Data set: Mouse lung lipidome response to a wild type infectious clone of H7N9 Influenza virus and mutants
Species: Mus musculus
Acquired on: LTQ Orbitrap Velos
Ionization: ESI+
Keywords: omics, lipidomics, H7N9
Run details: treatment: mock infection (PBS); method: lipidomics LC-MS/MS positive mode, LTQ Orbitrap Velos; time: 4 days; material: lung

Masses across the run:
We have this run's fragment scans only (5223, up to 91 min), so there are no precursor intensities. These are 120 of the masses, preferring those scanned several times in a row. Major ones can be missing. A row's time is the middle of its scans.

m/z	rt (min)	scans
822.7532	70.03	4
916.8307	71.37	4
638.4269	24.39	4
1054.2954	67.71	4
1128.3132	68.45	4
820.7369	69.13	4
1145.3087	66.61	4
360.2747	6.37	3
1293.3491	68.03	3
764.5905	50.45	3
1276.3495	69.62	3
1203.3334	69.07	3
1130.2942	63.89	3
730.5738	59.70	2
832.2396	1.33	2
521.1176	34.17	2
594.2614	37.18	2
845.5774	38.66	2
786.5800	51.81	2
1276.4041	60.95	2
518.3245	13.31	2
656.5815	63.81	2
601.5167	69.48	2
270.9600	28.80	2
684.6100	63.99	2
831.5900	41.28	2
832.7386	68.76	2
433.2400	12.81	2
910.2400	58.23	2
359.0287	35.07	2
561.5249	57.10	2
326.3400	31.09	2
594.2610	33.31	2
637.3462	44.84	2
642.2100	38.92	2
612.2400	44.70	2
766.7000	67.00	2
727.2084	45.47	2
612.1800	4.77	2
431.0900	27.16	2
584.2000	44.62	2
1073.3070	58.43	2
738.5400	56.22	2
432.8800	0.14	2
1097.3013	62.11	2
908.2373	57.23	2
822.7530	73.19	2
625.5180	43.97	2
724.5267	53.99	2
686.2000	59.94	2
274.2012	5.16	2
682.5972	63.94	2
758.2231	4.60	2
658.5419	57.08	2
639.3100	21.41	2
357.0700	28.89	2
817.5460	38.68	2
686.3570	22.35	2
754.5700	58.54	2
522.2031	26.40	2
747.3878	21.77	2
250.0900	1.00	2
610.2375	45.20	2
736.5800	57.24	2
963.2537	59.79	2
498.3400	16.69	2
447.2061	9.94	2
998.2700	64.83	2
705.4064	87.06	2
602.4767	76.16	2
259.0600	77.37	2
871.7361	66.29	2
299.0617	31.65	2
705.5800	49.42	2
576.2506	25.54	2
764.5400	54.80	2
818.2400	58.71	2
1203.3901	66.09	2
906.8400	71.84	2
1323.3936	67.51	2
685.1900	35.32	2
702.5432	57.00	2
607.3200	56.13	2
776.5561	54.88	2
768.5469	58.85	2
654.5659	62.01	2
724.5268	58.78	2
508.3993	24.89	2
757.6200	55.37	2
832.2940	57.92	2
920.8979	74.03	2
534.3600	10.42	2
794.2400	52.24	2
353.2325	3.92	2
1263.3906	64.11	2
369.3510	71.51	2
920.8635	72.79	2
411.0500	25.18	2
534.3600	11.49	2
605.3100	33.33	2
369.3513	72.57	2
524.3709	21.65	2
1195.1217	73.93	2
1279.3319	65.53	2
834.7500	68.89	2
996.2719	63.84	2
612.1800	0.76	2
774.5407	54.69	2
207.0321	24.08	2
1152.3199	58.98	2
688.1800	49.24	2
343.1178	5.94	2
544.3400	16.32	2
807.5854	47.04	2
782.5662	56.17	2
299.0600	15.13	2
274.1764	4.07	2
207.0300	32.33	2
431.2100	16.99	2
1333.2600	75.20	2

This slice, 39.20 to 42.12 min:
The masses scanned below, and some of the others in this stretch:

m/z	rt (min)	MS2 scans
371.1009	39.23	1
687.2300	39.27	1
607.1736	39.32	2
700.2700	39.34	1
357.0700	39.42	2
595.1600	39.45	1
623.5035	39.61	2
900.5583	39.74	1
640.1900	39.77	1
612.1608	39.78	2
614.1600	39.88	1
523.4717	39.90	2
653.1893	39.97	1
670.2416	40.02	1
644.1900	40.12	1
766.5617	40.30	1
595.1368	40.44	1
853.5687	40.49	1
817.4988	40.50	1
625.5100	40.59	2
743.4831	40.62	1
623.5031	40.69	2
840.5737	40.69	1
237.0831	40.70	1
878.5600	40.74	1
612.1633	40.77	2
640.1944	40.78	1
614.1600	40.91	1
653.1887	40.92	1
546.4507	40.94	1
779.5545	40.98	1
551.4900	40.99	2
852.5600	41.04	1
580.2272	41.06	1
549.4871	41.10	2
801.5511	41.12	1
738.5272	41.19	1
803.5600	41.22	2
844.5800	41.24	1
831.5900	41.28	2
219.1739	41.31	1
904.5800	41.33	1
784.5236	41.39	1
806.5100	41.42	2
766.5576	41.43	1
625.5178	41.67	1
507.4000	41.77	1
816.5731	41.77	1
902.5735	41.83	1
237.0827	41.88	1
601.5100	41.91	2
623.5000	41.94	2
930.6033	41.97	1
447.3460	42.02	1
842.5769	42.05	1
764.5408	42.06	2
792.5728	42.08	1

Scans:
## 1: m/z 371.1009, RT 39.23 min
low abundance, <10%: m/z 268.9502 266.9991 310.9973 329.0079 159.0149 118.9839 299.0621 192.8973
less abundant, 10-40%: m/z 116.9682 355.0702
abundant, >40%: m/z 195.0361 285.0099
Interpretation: Likely siloxane background ion.

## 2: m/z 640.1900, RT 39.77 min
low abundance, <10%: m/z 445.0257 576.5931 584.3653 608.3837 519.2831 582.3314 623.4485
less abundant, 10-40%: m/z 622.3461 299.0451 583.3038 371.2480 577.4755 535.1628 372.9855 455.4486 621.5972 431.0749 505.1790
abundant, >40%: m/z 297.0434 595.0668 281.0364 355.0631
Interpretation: Likely siloxane background ion. This scan alone may not settle the call.

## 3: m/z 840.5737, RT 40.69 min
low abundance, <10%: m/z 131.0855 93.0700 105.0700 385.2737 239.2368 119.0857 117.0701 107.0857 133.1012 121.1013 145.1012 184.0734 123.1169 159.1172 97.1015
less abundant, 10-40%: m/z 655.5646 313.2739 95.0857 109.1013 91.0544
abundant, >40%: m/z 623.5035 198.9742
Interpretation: Tentative composition C46H83NO10P+.
Peak formulas, by exact mass:
- 91.0544: C7H7+
- 93.0700: C7H9+
- 95.0857: C7H11+
- 97.1015: C7H13+
- 105.0700: C8H9+
- 107.0857: C8H11+
- 109.1013: C8H13+
- 117.0701: C9H9+
- 119.0857: C9H11+
- 121.1013: C9H13+
- 123.1169: C9H15+
- 131.0855: C10H11+
- 133.1012: C10H13+
- 145.1012: C11H13+
- 159.1172: C12H15+
- 184.0734: C5H15NO4P+
- 239.2368: C16H31O+
- 313.2739: C19H37O3+
- 385.2737: C25H37O3+
- 655.5646: C43H75O4+

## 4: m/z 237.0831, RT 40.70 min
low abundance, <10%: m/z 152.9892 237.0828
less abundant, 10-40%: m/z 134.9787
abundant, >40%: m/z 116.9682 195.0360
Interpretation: Likely inorganic or metal-containing ion.

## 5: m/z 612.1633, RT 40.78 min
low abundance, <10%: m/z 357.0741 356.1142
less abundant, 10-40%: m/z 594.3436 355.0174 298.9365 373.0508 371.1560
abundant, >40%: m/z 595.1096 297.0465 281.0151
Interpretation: Likely siloxane background ion. This scan alone may not settle the call.

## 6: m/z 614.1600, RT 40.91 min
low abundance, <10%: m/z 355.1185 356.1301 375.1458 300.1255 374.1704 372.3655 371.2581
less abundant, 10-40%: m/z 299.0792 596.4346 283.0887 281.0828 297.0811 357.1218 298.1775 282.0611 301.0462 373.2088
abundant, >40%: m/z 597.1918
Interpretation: Likely siloxane background ion. This scan alone may not settle the call.

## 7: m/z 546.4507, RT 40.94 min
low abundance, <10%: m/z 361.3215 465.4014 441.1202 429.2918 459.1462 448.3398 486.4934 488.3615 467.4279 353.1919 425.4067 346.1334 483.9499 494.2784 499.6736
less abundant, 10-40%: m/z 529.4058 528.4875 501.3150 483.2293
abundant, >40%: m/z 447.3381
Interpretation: Tentative composition C34H60NO4+. This scan alone may not settle the call.

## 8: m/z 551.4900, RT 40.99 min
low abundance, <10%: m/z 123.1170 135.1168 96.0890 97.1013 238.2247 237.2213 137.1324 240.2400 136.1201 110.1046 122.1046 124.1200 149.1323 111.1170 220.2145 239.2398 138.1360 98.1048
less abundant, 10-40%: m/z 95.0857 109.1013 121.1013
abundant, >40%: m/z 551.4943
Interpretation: Low-mass fragments fit 149.1323 C11H17+, 137.1324 C10H17+, 135.1168 C10H15+, 123.1170 C9H15+, 121.1013 C9H13+, 111.1170 C8H15+, 109.1013 C8H13+, 97.1013 C7H13+, 95.0857 C7H11+. No confident formula. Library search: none.

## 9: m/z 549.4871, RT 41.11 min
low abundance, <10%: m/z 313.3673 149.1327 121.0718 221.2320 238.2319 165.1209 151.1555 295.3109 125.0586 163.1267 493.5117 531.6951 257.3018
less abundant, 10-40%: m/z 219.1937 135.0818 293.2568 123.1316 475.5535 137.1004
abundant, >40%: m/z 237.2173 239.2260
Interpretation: Ion formula C35H65O4+; adduct and structure open. This scan alone may not settle the call.

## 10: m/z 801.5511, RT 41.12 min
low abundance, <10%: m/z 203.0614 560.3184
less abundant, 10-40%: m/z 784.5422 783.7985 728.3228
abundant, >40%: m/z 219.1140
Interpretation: Tentative composition C48H73N4O6+. Another ion of the same compound would help confirm this.
Peak formulas, by exact mass:
- 219.1140: C12H15N2O2+

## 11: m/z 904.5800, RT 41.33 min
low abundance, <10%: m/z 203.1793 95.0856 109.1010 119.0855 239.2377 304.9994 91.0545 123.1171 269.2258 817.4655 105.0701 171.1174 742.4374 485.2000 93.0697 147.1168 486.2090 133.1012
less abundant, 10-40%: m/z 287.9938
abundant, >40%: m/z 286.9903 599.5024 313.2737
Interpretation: Low-mass fragments fit 119.0855 C9H11+, 109.1010 C8H13+, 95.0856 C7H11+. No confident formula. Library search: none.

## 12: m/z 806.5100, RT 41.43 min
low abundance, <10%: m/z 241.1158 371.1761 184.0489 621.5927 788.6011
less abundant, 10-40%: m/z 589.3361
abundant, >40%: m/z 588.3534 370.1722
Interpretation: Ion C48H69N3NaO6+, likely [M+Na]+ of C48H69N3O6; structure open. Likely class: Benzene and substituted derivatives. This scan alone may not settle the call.
Peak formulas, by exact mass:
- 241.1158: C9H18N2NaO4+
- 589.3361: C34H48NNaO6+•

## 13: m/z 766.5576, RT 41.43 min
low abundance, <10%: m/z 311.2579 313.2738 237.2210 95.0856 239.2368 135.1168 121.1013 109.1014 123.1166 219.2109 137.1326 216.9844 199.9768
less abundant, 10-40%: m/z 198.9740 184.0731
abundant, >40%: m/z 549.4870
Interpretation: Tentative composition C40H81NO10P+.
Peak formulas, by exact mass:
- 95.0856: C7H11+
- 135.1168: C10H15+
- 184.0731: C5H15NO4P+
- 237.2210: C16H29O+
- 239.2368: C16H31O+
- 311.2579: C19H35O3+
- 313.2738: C19H37O3+
- 549.4870: C35H65O4+

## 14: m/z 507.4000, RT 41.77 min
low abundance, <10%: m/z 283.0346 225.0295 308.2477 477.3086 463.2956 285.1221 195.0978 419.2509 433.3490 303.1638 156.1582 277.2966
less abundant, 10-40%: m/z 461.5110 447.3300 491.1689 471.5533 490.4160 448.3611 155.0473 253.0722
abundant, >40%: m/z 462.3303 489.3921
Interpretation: Neutral losses: H2O to 489.3921. Candidate ion formulas, none certain: C26H55N2O7+ 0.66. If right, neutral C26H54N2O7, [M+H]+. Assuming C26H55N2O7+: assigned product ions: 489.3921 C26H53N2O6+, 447.3300 C24H47O7+, 195.0978 C6H15N2O5+. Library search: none.

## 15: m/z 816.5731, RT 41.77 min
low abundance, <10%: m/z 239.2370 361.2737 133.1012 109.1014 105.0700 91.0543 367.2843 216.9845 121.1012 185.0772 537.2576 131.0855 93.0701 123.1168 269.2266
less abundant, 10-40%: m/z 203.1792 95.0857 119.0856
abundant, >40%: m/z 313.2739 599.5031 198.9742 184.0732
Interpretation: Low-mass fragments fit 133.1012 C10H13+, 119.0856 C9H11+, 109.1014 C8H13+, 105.0700 C8H9+, 95.0857 C7H11+, 91.0543 C7H7+. No confident formula. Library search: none.

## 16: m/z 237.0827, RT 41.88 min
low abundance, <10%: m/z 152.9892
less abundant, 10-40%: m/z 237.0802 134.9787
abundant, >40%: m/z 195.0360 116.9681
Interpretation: Likely inorganic or metal-containing ion.

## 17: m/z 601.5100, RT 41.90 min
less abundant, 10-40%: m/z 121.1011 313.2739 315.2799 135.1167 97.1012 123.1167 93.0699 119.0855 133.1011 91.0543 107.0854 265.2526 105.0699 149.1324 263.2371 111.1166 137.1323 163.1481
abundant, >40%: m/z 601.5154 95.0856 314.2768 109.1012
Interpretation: Low-mass fragments fit 163.1481 C12H19+, 149.1324 C11H17+, 137.1323 C10H17+, 135.1167 C10H15+, 133.1011 C10H13+, 123.1167 C9H15+, 121.1011 C9H13+, 119.0855 C9H11+, 111.1166 C8H15+, 109.1012 C8H13+, 107.0854 C8H11+, 105.0699 C8H9+, 97.1012 C7H13+, 95.0856 C7H11+, 93.0699 C7H9+, 91.0543 C7H7+. No confident formula. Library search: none.

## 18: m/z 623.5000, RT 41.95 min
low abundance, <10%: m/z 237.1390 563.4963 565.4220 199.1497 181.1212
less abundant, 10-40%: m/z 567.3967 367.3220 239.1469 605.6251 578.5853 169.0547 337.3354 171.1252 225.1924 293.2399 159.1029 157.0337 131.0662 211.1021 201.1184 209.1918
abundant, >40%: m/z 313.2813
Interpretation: Ion formula C41H67O4+; adduct and structure open. This scan alone may not settle the call. Much of the strong signal is not assigned to this ion.

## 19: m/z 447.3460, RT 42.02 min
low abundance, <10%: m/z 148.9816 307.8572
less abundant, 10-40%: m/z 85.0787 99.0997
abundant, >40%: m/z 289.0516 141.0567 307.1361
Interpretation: Tentative composition C28H47O4+. This scan alone may not settle the call. Much of the strong signal is not assigned to this ion.

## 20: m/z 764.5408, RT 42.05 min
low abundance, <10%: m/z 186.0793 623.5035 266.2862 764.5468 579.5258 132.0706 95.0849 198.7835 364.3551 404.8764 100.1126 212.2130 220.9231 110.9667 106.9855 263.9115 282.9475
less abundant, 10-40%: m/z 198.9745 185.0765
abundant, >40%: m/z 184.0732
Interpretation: Probably PS 34:0, C40H78NO10P, as [M+H]+.
Peak formulas, by exact mass:
- 184.0732: C5H15NO4P+
- 623.5035: C34H72O7P+
- 764.5468: C40H79NO10P+ precursor

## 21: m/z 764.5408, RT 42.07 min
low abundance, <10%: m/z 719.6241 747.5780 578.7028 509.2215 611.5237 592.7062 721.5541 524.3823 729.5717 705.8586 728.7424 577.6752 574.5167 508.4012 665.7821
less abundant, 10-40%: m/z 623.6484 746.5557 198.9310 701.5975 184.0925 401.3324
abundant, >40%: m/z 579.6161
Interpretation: Tentative composition C40H79NO10P+. This scan alone may not settle the call. Much of the strong signal is not assigned to this ion.

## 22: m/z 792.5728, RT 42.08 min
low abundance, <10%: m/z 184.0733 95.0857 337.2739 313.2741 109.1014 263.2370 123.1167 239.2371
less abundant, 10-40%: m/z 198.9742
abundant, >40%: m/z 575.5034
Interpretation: Tentative composition C42H83NO10P+.
Peak formulas, by exact mass:
- 95.0857: C7H11+
- 109.1014: C8H13+
- 184.0733: C5H15NO4P+
- 263.2370: C18H31O+
- 313.2741: C19H37O3+
- 337.2739: C21H37O3+
- 575.5034: C37H67O4+

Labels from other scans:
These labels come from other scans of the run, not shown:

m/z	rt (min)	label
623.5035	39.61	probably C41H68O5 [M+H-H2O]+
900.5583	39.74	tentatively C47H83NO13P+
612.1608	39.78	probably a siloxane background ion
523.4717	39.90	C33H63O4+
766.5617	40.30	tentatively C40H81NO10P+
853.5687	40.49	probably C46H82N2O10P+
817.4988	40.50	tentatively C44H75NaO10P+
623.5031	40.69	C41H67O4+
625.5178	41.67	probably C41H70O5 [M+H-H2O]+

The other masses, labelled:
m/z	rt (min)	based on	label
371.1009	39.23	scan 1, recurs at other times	probably a siloxane background ion (perhaps background, or a peak's tail)
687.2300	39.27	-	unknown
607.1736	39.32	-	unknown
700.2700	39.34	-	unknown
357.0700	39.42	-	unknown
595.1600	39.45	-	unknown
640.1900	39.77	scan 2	probably a siloxane background ion
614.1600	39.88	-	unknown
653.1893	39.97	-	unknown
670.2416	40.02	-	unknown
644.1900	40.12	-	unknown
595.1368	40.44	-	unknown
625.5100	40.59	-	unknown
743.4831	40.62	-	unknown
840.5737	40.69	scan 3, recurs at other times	tentatively C46H83NO10P+ (perhaps background, or a peak's tail)
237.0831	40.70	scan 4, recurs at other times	probably an inorganic or metal-containing ion (perhaps background, or a peak's tail)
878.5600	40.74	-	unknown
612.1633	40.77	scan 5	probably a siloxane background ion
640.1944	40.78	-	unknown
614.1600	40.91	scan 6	probably a siloxane background ion
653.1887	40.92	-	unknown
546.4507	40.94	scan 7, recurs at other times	tentatively C34H60NO4+ (perhaps background, or a peak's tail)
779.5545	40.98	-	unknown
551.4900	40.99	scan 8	unknown
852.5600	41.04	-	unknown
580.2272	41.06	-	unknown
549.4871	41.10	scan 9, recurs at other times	probably C35H65O4+ (perhaps background, or a peak's tail)
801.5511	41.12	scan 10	tentatively C48H73N4O6+
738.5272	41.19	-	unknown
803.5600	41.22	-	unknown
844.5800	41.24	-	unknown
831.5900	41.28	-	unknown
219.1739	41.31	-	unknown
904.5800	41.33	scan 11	unknown
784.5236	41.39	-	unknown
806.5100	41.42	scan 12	probably C48H69N3O6 [M+Na]+
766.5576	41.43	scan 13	tentatively C40H81NO10P+
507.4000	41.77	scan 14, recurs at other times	unknown (perhaps background, or a peak's tail)
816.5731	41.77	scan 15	unknown
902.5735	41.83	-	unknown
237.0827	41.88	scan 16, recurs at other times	probably an inorganic or metal-containing ion (perhaps background, or a peak's tail)
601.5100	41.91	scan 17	unknown
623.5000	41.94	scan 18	probably C41H67O4+ (the spectrum may be mixed)
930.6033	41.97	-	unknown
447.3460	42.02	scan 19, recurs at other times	tentatively C28H47O4+ (the spectrum may be mixed) (perhaps background, or a peak's tail)
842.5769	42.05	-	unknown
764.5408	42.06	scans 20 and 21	likely PS 34:0, C40H78NO10P [M+H]+
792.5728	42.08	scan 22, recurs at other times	tentatively C42H83NO10P+ (perhaps background, or a peak's tail)